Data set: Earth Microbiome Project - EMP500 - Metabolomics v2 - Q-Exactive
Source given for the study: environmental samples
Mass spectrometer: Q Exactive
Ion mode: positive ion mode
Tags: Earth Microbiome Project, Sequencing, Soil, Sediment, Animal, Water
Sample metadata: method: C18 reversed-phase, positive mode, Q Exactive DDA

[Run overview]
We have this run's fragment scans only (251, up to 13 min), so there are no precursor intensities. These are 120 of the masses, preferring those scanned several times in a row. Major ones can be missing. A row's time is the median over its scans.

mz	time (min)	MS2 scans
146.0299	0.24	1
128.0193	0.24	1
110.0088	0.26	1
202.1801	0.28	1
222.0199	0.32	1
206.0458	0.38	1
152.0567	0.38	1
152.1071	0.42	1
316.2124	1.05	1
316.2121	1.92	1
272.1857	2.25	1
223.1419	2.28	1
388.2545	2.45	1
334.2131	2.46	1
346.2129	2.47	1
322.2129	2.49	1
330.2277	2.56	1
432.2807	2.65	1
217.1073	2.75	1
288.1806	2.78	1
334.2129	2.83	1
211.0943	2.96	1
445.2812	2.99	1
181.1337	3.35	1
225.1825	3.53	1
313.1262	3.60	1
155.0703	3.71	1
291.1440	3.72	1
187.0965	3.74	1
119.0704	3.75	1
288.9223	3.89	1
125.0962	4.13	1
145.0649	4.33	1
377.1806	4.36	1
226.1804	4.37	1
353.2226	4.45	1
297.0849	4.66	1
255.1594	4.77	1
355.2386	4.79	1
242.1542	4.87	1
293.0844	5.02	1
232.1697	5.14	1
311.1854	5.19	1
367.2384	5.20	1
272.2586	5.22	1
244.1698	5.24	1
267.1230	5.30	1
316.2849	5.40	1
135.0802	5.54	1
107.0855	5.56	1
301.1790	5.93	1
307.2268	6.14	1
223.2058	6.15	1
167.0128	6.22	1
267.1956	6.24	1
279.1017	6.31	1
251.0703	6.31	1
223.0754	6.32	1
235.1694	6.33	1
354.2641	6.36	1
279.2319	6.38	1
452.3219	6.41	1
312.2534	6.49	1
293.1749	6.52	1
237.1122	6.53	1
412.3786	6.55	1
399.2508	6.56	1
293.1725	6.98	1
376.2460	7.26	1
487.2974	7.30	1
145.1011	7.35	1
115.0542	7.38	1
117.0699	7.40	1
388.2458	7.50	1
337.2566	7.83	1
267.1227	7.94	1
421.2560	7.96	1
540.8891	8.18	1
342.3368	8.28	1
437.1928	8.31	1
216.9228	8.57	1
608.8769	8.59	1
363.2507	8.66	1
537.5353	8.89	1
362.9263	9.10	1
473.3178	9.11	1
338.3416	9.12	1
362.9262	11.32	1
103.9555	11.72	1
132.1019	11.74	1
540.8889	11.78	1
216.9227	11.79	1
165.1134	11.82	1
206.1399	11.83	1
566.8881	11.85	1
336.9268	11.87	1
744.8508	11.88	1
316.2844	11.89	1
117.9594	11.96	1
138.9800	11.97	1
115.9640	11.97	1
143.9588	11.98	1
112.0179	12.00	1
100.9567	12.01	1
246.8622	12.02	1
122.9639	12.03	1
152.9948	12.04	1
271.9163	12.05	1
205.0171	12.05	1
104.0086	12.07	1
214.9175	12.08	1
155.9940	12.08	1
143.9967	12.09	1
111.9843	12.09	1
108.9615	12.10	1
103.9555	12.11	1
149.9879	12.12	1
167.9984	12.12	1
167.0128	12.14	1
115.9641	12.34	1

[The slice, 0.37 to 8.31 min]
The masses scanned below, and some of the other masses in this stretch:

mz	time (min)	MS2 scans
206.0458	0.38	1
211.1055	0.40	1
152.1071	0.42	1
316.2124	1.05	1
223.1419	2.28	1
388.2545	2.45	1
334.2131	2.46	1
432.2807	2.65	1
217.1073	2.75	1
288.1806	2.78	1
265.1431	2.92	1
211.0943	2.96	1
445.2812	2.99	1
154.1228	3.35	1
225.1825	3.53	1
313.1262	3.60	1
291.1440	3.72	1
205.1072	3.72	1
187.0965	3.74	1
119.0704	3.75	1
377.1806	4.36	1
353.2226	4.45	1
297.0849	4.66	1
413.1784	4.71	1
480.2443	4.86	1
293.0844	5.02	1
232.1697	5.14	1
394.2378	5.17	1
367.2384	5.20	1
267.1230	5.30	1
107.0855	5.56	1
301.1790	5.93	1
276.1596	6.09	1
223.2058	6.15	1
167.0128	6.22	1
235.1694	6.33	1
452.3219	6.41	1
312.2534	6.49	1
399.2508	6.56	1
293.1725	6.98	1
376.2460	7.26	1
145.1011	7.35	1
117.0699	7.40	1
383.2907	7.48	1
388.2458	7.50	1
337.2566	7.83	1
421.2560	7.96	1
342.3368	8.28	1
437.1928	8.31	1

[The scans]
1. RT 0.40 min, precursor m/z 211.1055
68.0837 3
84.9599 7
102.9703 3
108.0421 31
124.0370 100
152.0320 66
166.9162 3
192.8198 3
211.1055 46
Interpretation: Fragments: 152.0320 C5H7NNaO3+, 124.0370 C4H7NNaO2+, 108.0421 C4H7NNaO+. Ion C8H16N2NaO3+, likely [M+Na]+ of C8H16N2O3; structure open. (p = 0.98). Class: Carboxylic acids and derivatives.
Structure candidates for C8H16N2O3 [M+Na]+, most likely first:
  DIBOA tetrahexose, C[N+](C)(C)C(CCC(N)=O)C(=O)[O-], p=25%
  something else, p=75%

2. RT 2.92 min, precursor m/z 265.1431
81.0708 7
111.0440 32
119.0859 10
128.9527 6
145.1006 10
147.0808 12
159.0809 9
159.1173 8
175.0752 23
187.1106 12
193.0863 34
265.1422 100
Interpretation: Assigned product ions: 193.0863 C11H13O3+, 111.0440 C6H7O2+. Ion C15H21O4+, likely [M+H]+ of C15H20O4; structure open. (p = 0.84)

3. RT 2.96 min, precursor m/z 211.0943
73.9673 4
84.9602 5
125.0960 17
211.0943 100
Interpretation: Ion formula probably C9H16NaO4+. This ion alone may not settle the call. (p = 0.59)

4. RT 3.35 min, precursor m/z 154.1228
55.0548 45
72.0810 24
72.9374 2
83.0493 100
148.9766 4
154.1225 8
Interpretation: Composition C9H16NO+; not identified further. (p = 1.00)

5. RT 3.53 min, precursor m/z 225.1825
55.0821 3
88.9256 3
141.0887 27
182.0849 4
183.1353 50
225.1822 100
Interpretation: Tentatively CCNc1nc(NCC)nc(NC(C)C)n1 (C10H20N6, [M+H]+). (p = 0.52).
Structure candidates for C10H20N6 [M+H]+, most likely first:
  CCNc1nc(NCC)nc(NC(C)C)n1, p=52%
  CNc1nc(NC(C)C)nc(NC(C)C)n1, p=3%
  something else, p=45%

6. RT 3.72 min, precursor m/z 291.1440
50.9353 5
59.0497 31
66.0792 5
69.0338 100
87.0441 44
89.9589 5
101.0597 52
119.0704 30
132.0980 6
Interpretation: Ion C13H23O7+, likely [M+H]+ of C13H22O7; structure open. (p = 0.98). Class: Carboxylic acids and derivatives.
Structure candidates for C13H22O7 [M+H]+, most likely first:
  COC(=O)CC(C)OC(=O)CC(C)OC(=O)CC(C)O, p=33%
  3-[3-(4-hydroxybutanoyloxy)pentanoyloxy]butanoic acid, CCC(CC(=O)OC(C)CC(=O)O)OC(=O)CCCO, p=4%
  something else, p=63%

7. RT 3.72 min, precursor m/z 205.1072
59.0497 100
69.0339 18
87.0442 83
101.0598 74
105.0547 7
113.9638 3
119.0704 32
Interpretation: Ion C9H17O5+, likely [M+H]+ of C9H16O5; structure open. (p = 0.98).
Structure candidates for C9H16O5 [M+H]+, most likely first:
  [(2R)-4-methoxy-4-oxobutan-2-yl] (3R)-3-hydroxybutanoate, COC(=O)CC(C)OC(=O)CC(C)O (in silico), p=11%
  something else, p=89%

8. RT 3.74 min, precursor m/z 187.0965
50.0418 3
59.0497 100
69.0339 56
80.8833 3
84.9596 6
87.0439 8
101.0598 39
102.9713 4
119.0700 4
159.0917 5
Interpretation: Comes out with scan 7, and together they fit one molecule, C9H16O5, as [M+H]+ there and [M+H-H2O]+ here. The ion is then C9H15O4+.

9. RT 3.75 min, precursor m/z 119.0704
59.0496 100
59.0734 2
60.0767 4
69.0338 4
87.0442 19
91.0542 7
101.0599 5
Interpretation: Composition C5H11O3+; not identified further. (p = 1.00)

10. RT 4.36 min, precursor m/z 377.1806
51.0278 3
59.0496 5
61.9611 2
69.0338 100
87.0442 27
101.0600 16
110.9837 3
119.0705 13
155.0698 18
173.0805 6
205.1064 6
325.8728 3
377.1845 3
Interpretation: Composition C17H29O9+; not identified further. (p = 0.98) Class: Carboxylic acids and derivatives.

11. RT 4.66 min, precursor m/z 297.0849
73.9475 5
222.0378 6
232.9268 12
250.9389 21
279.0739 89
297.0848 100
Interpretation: Best structure, with high confidence: Flunixin, Cc1c(Nc2ncccc2C(=O)O)cccc1C(F)(F)F (C14H11F3N2O2, [M+H]+). (p = 0.95). Class: Benzene and substituted derivatives.
Structure candidates for C14H11F3N2O2 [M+H]+, most likely first:
  Flunixin, Cc1c(Nc2ncccc2C(=O)O)cccc1C(F)(F)F, p=95%
  something else, p=5%

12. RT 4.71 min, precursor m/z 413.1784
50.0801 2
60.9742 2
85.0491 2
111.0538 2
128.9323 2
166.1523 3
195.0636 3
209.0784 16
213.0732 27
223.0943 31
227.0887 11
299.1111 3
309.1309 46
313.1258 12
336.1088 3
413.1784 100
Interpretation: Ion C18H30NaO9+, likely [M+Na]+ of C18H30O9; structure open. (p = 0.99).
Structure candidates for C18H30O9 [M+Na]+, most likely first:
  CCOC(=O)CC(C)OC(=O)CC(C)OC(=O)CC(C)OC(=O)CC(C)O (in silico), p=19%
  something else, p=81%

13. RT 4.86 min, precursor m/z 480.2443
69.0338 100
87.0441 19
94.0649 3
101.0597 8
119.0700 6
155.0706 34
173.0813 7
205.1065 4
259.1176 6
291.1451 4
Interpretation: Ion C21H38NO11+, likely [M+NH4]+ of C21H34O11; structure open. (p = 0.99).
Structure candidates for C21H34O11 [M+NH4]+, most likely first:
  COC(=O)CC(C)OC(=O)CC(C)OC(=O)CC(C)OC(=O)CC(C)OC(=O)CC(C)O (in silico), p=20%
  something else, p=80%

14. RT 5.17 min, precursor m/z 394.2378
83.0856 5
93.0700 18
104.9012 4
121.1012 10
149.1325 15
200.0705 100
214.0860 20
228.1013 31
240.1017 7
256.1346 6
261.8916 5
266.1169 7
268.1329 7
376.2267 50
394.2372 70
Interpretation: Composition C25H32NO3+; not identified further. (p = 1.00)

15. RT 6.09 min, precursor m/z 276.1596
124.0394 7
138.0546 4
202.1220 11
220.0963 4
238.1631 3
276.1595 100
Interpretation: Ion C16H22NO3+, likely [M+H]+ of C16H21NO3; structure open. (p = 0.74)

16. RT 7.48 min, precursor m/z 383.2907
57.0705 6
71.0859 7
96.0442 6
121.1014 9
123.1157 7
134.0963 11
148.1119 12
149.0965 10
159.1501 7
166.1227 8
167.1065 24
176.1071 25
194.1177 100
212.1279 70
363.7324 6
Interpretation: Assigned product ions: 212.1279 C11H18NO3+, 194.1177 C11H16NO2+, 176.1071 C11H14NO+, 167.1065 C10H15O2+. Ion C21H39N2O4+, likely [M+NH4]+ of C21H35NO4; structure open. (p = 0.97)

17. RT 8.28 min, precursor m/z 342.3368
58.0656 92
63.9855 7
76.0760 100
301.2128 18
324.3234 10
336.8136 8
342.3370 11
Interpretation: Ion C21H44NO2+, likely [M+H]+ of C21H43NO2; structure open. (p = 0.97). Class: Fatty Acyls.
Structure candidates for C21H43NO2 [M+H]+, most likely first:
  N-(2-hydroxypropyl)octadecanamide, CCCCCCCCCCCCCCCCCC(=O)NCC(C)O, p=48%
  something else, p=52%

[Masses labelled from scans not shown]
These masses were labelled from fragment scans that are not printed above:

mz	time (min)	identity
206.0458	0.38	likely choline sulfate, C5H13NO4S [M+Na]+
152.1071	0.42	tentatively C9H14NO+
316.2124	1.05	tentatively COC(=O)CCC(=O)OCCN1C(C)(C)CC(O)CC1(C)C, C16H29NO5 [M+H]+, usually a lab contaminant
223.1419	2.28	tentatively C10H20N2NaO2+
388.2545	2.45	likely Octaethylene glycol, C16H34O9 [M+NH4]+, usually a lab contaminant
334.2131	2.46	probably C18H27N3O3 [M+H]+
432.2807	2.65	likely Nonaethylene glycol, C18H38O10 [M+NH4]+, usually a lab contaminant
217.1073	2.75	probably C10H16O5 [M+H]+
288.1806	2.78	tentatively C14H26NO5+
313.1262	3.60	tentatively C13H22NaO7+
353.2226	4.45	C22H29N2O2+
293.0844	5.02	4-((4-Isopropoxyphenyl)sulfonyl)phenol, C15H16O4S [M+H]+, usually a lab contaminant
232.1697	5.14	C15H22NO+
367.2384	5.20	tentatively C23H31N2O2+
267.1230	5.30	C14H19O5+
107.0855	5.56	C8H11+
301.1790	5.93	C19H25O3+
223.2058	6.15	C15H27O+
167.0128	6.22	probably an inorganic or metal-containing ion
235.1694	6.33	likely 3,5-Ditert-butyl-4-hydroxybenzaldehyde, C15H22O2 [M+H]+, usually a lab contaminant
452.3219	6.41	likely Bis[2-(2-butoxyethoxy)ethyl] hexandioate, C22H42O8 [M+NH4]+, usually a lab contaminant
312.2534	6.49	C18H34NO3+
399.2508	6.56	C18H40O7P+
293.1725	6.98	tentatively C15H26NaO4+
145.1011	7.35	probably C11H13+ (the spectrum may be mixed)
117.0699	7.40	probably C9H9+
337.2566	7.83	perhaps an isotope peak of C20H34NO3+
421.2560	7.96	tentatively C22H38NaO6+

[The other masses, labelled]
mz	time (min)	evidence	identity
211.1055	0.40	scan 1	probably C8H16N2O3 [M+Na]+
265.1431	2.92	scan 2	probably C15H20O4 [M+H]+
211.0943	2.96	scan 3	tentatively C9H16NaO4+
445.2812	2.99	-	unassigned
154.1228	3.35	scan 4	C9H16NO+
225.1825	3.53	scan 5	tentatively CCNc1nc(NCC)nc(NC(C)C)n1, C10H20N6 [M+H]+
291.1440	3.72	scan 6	probably C13H22O7 [M+H]+
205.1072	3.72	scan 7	probably C9H16O5 [M+H]+
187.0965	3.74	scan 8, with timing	probably [M+H-H2O]+ of the molecule that gives 205.1072 (C9H16O5)
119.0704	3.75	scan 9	C5H11O3+
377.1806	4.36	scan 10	C17H29O9+
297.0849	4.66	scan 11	Flunixin, C14H11F3N2O2 [M+H]+
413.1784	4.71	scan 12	probably C18H30O9 [M+Na]+
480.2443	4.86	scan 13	probably C21H34O11 [M+NH4]+
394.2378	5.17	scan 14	C25H32NO3+
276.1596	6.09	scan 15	probably C16H21NO3 [M+H]+
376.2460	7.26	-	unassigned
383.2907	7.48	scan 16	probably C21H35NO4 [M+NH4]+
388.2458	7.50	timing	probably [M+Na]+ of the molecule that gives 383.2907 (C21H35NO4)
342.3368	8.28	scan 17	probably C21H43NO2 [M+H]+
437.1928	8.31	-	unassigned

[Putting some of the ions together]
- At 3.72 min, 2 masses probably come from one molecule, C9H16O5: 205.1072 [M+H]+ and 187.0965 [M+H-H2O]+.
- At 7.48 min, 2 masses probably come from one molecule, C21H35NO4: 383.2907 [M+NH4]+ and 388.2458 [M+Na]+.